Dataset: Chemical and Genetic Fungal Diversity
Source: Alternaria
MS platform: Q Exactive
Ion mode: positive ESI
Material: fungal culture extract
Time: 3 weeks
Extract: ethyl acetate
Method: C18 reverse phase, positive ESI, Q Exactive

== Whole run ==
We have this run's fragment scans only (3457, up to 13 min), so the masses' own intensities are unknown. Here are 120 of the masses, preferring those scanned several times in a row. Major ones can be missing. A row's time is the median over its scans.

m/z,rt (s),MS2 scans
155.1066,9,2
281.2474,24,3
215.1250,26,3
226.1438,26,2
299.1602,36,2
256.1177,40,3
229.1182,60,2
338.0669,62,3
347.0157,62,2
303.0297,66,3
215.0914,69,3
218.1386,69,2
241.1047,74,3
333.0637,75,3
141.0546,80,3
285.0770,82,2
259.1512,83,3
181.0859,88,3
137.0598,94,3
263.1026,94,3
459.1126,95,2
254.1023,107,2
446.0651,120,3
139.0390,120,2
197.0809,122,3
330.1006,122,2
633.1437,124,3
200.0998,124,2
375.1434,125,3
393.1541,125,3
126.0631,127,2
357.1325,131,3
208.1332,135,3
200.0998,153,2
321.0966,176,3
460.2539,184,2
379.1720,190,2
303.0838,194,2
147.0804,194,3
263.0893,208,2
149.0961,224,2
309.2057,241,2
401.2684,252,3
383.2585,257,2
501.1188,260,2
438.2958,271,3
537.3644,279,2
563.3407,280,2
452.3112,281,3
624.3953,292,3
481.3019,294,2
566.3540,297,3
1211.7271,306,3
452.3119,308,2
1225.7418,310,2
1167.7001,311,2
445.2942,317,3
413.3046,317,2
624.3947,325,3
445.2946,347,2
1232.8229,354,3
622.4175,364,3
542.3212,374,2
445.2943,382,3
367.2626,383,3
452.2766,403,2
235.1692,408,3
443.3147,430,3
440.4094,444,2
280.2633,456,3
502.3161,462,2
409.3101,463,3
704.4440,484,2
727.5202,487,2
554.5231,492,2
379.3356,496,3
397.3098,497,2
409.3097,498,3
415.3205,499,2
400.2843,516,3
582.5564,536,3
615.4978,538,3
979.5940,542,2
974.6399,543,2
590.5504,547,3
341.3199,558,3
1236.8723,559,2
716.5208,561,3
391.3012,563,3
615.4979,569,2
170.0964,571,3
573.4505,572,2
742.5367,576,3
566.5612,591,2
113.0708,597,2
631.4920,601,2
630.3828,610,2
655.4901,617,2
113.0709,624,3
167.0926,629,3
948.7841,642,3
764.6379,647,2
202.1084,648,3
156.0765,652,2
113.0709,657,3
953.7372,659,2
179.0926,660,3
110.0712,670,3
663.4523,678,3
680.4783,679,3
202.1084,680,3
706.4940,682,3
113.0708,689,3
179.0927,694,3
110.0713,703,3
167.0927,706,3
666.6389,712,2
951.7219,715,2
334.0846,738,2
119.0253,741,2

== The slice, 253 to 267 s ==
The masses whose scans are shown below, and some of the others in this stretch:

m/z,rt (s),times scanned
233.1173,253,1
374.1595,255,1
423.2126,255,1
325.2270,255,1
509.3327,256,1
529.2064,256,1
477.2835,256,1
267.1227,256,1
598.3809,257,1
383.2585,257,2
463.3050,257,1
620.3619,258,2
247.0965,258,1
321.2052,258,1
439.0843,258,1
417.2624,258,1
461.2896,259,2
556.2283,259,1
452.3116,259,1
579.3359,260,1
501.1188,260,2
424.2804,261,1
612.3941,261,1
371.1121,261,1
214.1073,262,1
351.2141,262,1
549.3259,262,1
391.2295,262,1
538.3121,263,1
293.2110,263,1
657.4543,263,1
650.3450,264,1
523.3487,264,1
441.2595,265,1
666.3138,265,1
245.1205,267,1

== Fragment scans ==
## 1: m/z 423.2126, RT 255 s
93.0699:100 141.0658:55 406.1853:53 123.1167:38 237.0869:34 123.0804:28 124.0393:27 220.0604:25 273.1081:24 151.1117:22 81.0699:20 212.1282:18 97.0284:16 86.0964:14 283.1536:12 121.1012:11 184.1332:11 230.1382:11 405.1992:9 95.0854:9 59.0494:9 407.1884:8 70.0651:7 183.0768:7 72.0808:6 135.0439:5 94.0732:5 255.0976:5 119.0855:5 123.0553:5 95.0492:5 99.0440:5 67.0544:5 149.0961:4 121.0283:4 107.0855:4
The ion is C21H31N2O7+.
Annotated peaks: 59.0494 = C3H7O+; 67.0544 = C5H7+; 70.0651 = C4H8N+; 72.0808 = C4H10N+; 81.0699 = C6H9+; 86.0964 = C5H12N+; 93.0699 = C7H9+; 95.0492 = C6H7O+; 95.0854 = C7H11+; 97.0284 = C5H5O2+; 99.0440 = C5H7O2+; 119.0855 = C9H11+; 121.0283 = C7H5O2+; 121.1012 = C9H13+; 123.0553 = C6H7N2O+; 123.0804 = C8H11O+; 123.1167 = C9H15+; 124.0393 = C6H6NO2+; 135.0439 = C8H7O2+; 141.0658 = C6H9N2O2+; 149.0961 = C10H13O+; 151.1117 = C10H15O+; 183.0768 = C8H11N2O3+; 184.1332 = C10H18NO2+; 212.1282 = C11H18NO3+; 220.0604 = C11H10NO4+; 230.1382 = C11H20NO4+ (loss of C10H11NO3); 237.0869 = C11H13N2O4+ (loss of C10H18O3); 255.0976 = C11H15N2O5+ (loss of C10H16O2); 273.1081 = C11H17N2O6+ (loss of C10H14O); 283.1536 = C15H23O5+ (loss of C6H8N2O2); 406.1853 = C21H28NO7+ (loss of NH3)

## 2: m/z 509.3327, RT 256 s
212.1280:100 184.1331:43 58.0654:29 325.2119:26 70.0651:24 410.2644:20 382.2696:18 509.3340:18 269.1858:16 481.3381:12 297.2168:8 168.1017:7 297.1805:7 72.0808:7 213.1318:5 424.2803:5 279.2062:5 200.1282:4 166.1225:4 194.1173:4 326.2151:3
C26H45N4O6+; most likely C26H44N4O6 as [M+H]+. No structure assigned. Likely class: Peptidomimetics.
Annotated peaks: 58.0654 = C3H8N+; 70.0651 = C4H8N+; 72.0808 = C4H10N+; 168.1017 = C9H14NO2+; 184.1331 = C10H18NO2+; 212.1280 = C11H18NO3+; 269.1858 = C14H25N2O3+; 279.2062 = C16H27N2O2+; 297.1805 = C15H25N2O4+; 297.2168 = C16H29N2O3+; 325.2119 = C17H29N2O4+ (loss of C9H16N2O2); 382.2696 = C20H36N3O4+ (loss of C6H9NO2); 410.2644 = C21H36N3O5+ (loss of C5H9NO); 424.2803 = C22H38N3O5+ (loss of C4H7NO); 481.3381 = C25H45N4O5+ (loss of CO); 509.3340 = precursor

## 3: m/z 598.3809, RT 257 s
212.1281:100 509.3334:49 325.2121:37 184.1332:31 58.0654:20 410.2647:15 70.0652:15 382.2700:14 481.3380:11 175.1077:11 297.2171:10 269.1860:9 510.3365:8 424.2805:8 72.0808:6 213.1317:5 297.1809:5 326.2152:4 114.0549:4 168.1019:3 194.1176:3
C29H52N5O8+; most likely C29H51N5O8 as [M+H]+. No structure assigned.
Annotated peaks: 58.0654 = C3H8N+; 70.0652 = C4H8N+; 72.0808 = C4H10N+; 175.1077 = C7H15N2O3+; 184.1332 = C10H18NO2+; 212.1281 = C11H18NO3+; 269.1860 = C14H25N2O3+; 297.1809 = C15H25N2O4+; 297.2171 = C16H29N2O3+; 325.2121 = C17H29N2O4+; 382.2700 = C20H36N3O4+; 410.2647 = C21H36N3O5+ (loss of C8H16N2O3); 424.2805 = C22H38N3O5+ (loss of C7H14N2O3); 481.3380 = C25H45N4O5+ (loss of C4H7NO3); 509.3334 = C26H45N4O6+ (loss of C3H7NO2)

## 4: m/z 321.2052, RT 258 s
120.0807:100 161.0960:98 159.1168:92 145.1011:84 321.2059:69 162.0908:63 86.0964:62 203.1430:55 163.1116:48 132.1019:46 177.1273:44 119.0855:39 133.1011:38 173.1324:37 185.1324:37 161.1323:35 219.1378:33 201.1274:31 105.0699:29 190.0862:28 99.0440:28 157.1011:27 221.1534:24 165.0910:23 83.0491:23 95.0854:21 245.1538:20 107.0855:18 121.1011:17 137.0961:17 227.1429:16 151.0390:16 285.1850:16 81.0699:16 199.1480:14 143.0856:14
Neutral losses: 2 H2O to 285.1850. Small ions: 173.1324 C13H17+, 163.1116 C11H15O+, 161.1323 C12H17+, 159.1168 C12H15+, 157.1011 C12H13+, 145.1011 C11H13+, 143.0856 C11H11+, 137.0961 C9H13O+, 133.1011 C10H13+, 132.1019 C6H14NO2+, 121.1011 C9H13+, 120.0807 C8H10N+, 119.0855 C9H11+, 107.0855 C8H11+, 105.0699 C8H9+, 99.0440 C5H7O2+, 95.0854 C7H11+, 86.0964 C5H12N+, 83.0491 C5H7O+, 81.0699 C6H9+. No formula scored well. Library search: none.

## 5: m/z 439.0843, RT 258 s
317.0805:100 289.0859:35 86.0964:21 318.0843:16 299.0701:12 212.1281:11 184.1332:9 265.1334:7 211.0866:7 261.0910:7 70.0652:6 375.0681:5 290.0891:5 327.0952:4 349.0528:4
Small ions: 86.0964 C5H12N+, 70.0652 C4H8N+. No formula scored well. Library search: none.

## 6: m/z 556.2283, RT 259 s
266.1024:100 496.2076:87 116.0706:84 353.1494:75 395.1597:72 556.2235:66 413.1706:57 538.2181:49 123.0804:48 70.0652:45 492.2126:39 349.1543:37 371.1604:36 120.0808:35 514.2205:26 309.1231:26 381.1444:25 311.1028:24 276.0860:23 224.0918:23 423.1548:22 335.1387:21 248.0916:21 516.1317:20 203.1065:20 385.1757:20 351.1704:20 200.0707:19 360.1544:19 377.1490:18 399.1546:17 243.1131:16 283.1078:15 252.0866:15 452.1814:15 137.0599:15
Neutral losses: H2O to 538.2181, C2H4O2 to 496.2076, CH2O2 + H2O to 492.2126, C8H13NO5 to 353.1494. Formula candidates: C28H34N3O9+ 0.55. If right, neutral C28H33N3O9, [M+H]+. Under C28H34N3O9+: fragment formulas: 538.2181 C28H32N3O8+, 496.2076 C26H30N3O7+, 492.2126 C27H30N3O6+, 452.1814 C24H26N3O6+, 423.1548 C23H23N2O6+, 413.1706 C22H25N2O6+, 399.1546 C21H23N2O6+, 395.1597 C22H23N2O5+, 385.1757 C21H25N2O5+, 381.1444 C21H21N2O5+, 377.1490 C22H21N2O4+, 371.1604 C20H23N2O5+, 360.1544 C18H22N3O5+, 353.1494 C20H21N2O4+, 351.1704 C21H23N2O3+, 349.1543 C21H21N2O3+, 335.1387 C20H19N2O3+, 311.1028 C17H15N2O4+, 309.1231 C18H17N2O3+, 283.1078 C16H15N2O3+, 276.0860 C14H14NO5+, 266.1024 C13H16NO5+, 252.0866 C12H14NO5+, 248.0916 C13H14NO4+, 243.1131 C14H15N2O2+, 224.0918 C11H14NO4+, 203.1065 C13H15O2+, 200.0707 C12H10NO2+, 137.0599 C8H9O2+, 123.0804 C8H11O+, 120.0808 C8H10N+, 116.0706 C5H10NO2+, 70.0652 C4H8N+. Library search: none.

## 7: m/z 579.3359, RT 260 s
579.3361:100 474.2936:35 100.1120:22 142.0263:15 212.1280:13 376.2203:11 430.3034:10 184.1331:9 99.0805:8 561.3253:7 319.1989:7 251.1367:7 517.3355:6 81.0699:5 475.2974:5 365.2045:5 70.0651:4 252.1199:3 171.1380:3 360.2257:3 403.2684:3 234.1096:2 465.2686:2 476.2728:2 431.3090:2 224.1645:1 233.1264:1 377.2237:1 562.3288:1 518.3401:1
C27H48N4NaO8+; most likely C27H48N4O8 as [M+Na]+. No structure assigned.
Annotated peaks: 70.0651 = C4H8N+; 81.0699 = C6H9+; 99.0805 = C6H11O+; 100.1120 = C6H14N+; 142.0263 = C7H5NNaO+; 171.1380 = C10H19O2+; 184.1331 = C10H18NO2+; 212.1280 = C11H18NO3+; 224.1645 = C13H22NO2+; 234.1096 = C11H17NNaO3+; 251.1367 = C11H20N2NaO3+; 319.1989 = C16H28N2NaO3+; 360.2257 = C18H31N3NaO3+; 365.2045 = C17H30N2NaO5+; 376.2203 = C18H31N3NaO4+; 430.3034 = C23H41N3NaO3+ (loss of C4H7NO5); 465.2686 = C21H38N4NaO6+ (loss of C6H10O2); 474.2936 = C24H41N3NaO5+ (loss of C3H7NO3); 476.2728 = C23H39N3NaO6+ (loss of C4H9NO2); 517.3355 = C26H46N4NaO5+ (loss of CH2O3); 561.3253 = C27H46N4NaO7+ (loss of H2O); 579.3361 = precursor

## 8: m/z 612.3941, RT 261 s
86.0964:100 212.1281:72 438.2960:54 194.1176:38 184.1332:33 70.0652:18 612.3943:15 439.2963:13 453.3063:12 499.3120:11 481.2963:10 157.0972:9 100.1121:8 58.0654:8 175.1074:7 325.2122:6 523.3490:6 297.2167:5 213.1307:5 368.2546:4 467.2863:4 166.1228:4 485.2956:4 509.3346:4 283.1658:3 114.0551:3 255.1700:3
C30H54N5O8+; most likely C30H53N5O8 as [M+H]+. No structure assigned.
Annotated peaks: 58.0654 = C3H8N+; 70.0652 = C4H8N+; 86.0964 = C5H12N+; 100.1121 = C6H14N+; 157.0972 = C7H13N2O2+; 166.1228 = C10H16NO+; 175.1074 = C7H15N2O3+; 184.1332 = C10H18NO2+; 194.1176 = C11H16NO2+; 212.1281 = C11H18NO3+; 297.2167 = C16H29N2O3+; 325.2122 = C17H29N2O4+; 368.2546 = C19H34N3O4+; 438.2960 = C23H40N3O5+ (loss of C7H14N2O3); 439.2963 = C27H39N2O3+; 453.3063 = C23H41N4O5+ (loss of C7H13NO3); 467.2863 = C23H39N4O6+ (loss of C7H15NO2); 499.3120 = C24H43N4O7+ (loss of C6H11NO); 523.3490 = C27H47N4O6+ (loss of C3H7NO2); 612.3943 = precursor

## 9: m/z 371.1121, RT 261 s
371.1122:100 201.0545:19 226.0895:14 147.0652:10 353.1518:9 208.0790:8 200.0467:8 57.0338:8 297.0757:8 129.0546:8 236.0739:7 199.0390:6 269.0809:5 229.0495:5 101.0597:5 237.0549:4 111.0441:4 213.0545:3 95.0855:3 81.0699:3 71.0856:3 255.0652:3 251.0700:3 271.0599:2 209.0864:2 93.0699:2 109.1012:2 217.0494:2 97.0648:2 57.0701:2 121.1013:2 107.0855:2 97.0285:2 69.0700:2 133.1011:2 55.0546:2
C20H19O7+; most likely C20H18O7 as [M+H]+. No structure assigned.
Annotated peaks: 55.0546 = C4H7+; 57.0338 = C3H5O+; 57.0701 = C4H9+; 69.0700 = C5H9+; 71.0856 = C5H11+; 81.0699 = C6H9+; 93.0699 = C7H9+; 95.0855 = C7H11+; 97.0285 = C5H5O2+; 97.0648 = C6H9O+; 101.0597 = C5H9O2+; 107.0855 = C8H11+; 109.1012 = C8H13+; 111.0441 = C6H7O2+; 121.1013 = C9H13+; 129.0546 = C6H9O3+; 133.1011 = C10H13+; 147.0652 = C6H11O4+; 199.0390 = C12H7O3+ (loss of C8H12O4); 200.0467 = C12H8O3+•; 201.0545 = C12H9O3+ (loss of C8H10O4); 213.0545 = C13H9O3+ (loss of C7H10O4); 217.0494 = C12H9O4+ (loss of C8H10O3); 229.0495 = C13H9O4+ (loss of C7H10O3); 237.0549 = C15H9O3+ (loss of C5H10O4); 251.0700 = C16H11O3+ (loss of C4H8O4); 255.0652 = C15H11O4+ (loss of C5H8O3); 269.0809 = C16H13O4+ (loss of C4H6O3); 271.0599 = C15H11O5+ (loss of C5H8O2); 297.0757 = C17H13O5+ (loss of C3H6O2); 371.1122 = precursor

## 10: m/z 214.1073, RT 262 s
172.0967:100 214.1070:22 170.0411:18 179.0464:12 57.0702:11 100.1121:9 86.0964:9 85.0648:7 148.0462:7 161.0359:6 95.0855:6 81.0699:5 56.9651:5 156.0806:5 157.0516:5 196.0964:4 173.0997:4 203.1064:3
C10H16NO4+; most likely C10H15NO4 as [M+H]+. No structure assigned.
Annotated peaks: 57.0702 = C4H9+ (loss of C6H7NO4); 81.0699 = C6H9+ (loss of C4H7NO4); 85.0648 = C5H9O+ (loss of C5H7NO3); 86.0964 = C5H12N+ (loss of C5H4O4); 95.0855 = C7H11+ (loss of C3H5NO4); 100.1121 = C6H14N+ (loss of C4H2O4); 172.0967 = C8H14NO3+ (loss of C2H2O); 196.0964 = C10H14NO3+ (loss of H2O); 214.1070 = precursor

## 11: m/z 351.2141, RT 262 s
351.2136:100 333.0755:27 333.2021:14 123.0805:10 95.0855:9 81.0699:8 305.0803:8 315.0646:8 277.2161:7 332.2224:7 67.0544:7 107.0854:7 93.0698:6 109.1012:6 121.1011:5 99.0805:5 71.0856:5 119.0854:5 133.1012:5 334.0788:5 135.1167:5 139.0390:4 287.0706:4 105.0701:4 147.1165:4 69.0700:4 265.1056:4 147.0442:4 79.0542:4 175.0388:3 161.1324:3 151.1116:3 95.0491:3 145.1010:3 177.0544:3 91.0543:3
C18H32NaO5+; most likely C18H32O5 as [M+Na]+. No structure assigned.
Annotated peaks: 67.0544 = C5H7+; 69.0700 = C5H9+; 71.0856 = C5H11+; 79.0542 = C6H7+; 81.0699 = C6H9+; 91.0543 = C7H7+; 93.0698 = C7H9+; 95.0491 = C6H7O+; 95.0855 = C7H11+; 99.0805 = C6H11O+; 105.0701 = C8H9+; 107.0854 = C8H11+; 109.1012 = C8H13+; 119.0854 = C9H11+; 121.1011 = C9H13+; 123.0805 = C8H11O+; 133.1012 = C10H13+; 135.1167 = C10H15+; 139.0390 = C7H7O3+; 145.1010 = C11H13+; 147.0442 = C9H7O2+; 147.1165 = C11H15+; 151.1116 = C10H15O+; 161.1324 = C12H17+; 265.1056 = C12H18NaO5+ (loss of C6H14); 277.2161 = C18H29O2+; 351.2136 = precursor

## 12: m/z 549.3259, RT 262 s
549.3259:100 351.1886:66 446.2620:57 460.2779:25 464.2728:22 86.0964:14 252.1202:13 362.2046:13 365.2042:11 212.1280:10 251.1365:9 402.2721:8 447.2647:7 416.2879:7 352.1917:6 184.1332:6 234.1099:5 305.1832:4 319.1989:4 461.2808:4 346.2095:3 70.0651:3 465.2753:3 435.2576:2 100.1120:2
Tentative composition C26H46N4NaO7+.
Annotated peaks: 70.0651 = C4H8N+; 86.0964 = C5H12N+; 184.1332 = C10H18NO2+; 212.1280 = C11H18NO3+; 234.1099 = C11H17NNaO3+; 251.1365 = C11H20N2NaO3+; 252.1202 = C11H19NNaO4+; 305.1832 = C15H26N2NaO3+; 319.1989 = C16H28N2NaO3+; 346.2095 = C17H29N3NaO3+; 362.2046 = C17H29N3NaO4+ (loss of C9H17NO3); 402.2721 = C21H37N3NaO3+ (loss of C5H9NO4); 416.2879 = C22H39N3NaO3+ (loss of C4H7NO4); 446.2620 = C22H37N3NaO5+ (loss of C4H9NO2); 460.2779 = C23H39N3NaO5+ (loss of C3H7NO2); 464.2728 = C22H39N3NaO6+ (loss of C4H7NO); 549.3259 = precursor

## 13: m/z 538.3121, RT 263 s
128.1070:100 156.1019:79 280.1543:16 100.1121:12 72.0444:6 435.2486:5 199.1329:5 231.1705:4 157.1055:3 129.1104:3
Formula candidates: C27H44N3O8+ 0.67. Under C27H44N3O8+: assigned ions: 435.2486 C23H35N2O6+, 280.1543 C15H22NO4+, 231.1705 C11H23N2O3+, 199.1329 C11H19O3+, 156.1019 C8H14NO2+, 128.1070 C7H14NO+, 100.1121 C6H14N+, 72.0444 C3H6NO+. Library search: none.

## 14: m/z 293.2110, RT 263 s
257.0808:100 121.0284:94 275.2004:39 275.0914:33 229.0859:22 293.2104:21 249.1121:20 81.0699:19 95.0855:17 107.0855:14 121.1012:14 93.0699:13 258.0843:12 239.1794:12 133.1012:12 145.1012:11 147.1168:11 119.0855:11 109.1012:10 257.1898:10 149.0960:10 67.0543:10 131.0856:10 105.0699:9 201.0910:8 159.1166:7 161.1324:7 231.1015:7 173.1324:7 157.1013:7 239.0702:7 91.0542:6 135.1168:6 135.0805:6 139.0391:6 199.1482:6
The ion is C18H29O3+.
Annotated peaks: 67.0543 = C5H7+; 81.0699 = C6H9+; 91.0542 = C7H7+; 93.0699 = C7H9+; 95.0855 = C7H11+ (loss of C11H18O3); 105.0699 = C8H9+ (loss of C10H20O3); 107.0855 = C8H11+ (loss of C10H18O3); 109.1012 = C8H13+ (loss of C10H16O3); 119.0855 = C9H11+ (loss of C9H18O3); 121.0284 = C7H5O2+ (loss of C11H24O); 121.1012 = C9H13+ (loss of C9H16O3); 131.0856 = C10H11+ (loss of C8H18O3); 133.1012 = C10H13+ (loss of C8H16O3); 135.0805 = C9H11O+ (loss of C9H18O2); 135.1168 = C10H15+ (loss of C8H14O3); 139.0391 = C7H7O3+ (loss of C11H22); 145.1012 = C11H13+ (loss of C7H16O3); 147.1168 = C11H15+ (loss of C7H14O3); 149.0960 = C10H13O+ (loss of C8H16O2); 157.1013 = C12H13+; 159.1166 = C12H15+ (loss of C6H14O3); 161.1324 = C12H17+ (loss of C6H12O3); 173.1324 = C13H17+ (loss of C5H12O3); 199.1482 = C15H19+; 239.1794 = C18H23+ (loss of 3 H2O); 257.1898 = C18H25O+ (loss of 2 H2O); 275.2004 = C18H27O2+ (loss of H2O); 293.2104 = precursor

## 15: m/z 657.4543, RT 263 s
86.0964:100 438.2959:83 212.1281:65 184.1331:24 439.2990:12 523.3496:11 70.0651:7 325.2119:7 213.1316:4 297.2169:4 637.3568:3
Tentative composition C32H61N6O8+.
Annotated peaks: 70.0651 = C4H8N+; 86.0964 = C5H12N+; 184.1331 = C10H18NO2+; 212.1281 = C11H18NO3+; 297.2169 = C16H29N2O3+; 325.2119 = C17H29N2O4+; 438.2959 = C23H40N3O5+; 523.3496 = C27H47N4O6+ (loss of C5H14N2O2)

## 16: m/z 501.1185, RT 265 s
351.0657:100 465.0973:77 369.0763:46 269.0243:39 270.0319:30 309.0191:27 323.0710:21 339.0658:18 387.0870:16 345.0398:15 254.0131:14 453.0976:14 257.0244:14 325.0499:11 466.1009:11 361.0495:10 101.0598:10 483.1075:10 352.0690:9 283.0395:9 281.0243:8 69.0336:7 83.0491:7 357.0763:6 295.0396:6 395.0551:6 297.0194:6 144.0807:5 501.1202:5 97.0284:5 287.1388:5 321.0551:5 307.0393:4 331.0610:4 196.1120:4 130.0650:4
Neutral losses: 2 H2O to 465.0973, C5H8O4 to 369.0763, C6H10O5 to 339.0658. Small ions: 144.0807 C10H10N+, 101.0598 C5H9O2+, 83.0491 C5H7O+, 69.0336 C4H5O+. No formula scored well. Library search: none.

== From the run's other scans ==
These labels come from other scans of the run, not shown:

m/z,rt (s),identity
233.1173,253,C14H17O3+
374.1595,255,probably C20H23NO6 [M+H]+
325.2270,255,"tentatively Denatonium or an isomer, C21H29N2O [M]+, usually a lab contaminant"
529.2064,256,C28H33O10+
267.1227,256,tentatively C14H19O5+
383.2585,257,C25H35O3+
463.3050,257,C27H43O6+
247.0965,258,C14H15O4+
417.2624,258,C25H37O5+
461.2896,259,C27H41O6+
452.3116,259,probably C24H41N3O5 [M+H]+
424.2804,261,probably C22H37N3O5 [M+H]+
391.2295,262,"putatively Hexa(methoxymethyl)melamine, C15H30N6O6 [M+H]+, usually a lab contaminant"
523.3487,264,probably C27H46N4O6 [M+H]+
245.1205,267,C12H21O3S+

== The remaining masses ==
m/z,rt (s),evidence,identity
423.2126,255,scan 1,C21H31N2O7+
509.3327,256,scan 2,probably C26H44N4O6 [M+H]+
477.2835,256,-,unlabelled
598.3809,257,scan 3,probably C29H51N5O8 [M+H]+
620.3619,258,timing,probably [M+Na]+ of the molecule that gives 598.3809 (C29H51N5O8)
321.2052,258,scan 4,unlabelled
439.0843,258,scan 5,unlabelled
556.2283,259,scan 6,unlabelled
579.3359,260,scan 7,probably C27H48N4O8 [M+Na]+
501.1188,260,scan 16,unlabelled
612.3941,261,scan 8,probably C30H53N5O8 [M+H]+
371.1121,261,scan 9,probably C20H18O7 [M+H]+
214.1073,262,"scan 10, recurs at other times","probably C10H15NO4 [M+H]+ (perhaps background, or a peak's tail)"
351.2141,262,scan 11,probably C18H32O5 [M+Na]+
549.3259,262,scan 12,tentatively C26H46N4NaO7+
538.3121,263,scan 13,unlabelled
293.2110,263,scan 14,C18H29O3+
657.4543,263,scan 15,tentatively C32H61N6O8+
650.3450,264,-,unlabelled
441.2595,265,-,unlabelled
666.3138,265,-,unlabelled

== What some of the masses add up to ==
- At 257 s, 2 masses probably come from one molecule, C29H51N5O8: 598.3809 [M+H]+ and 620.3619 [M+Na]+.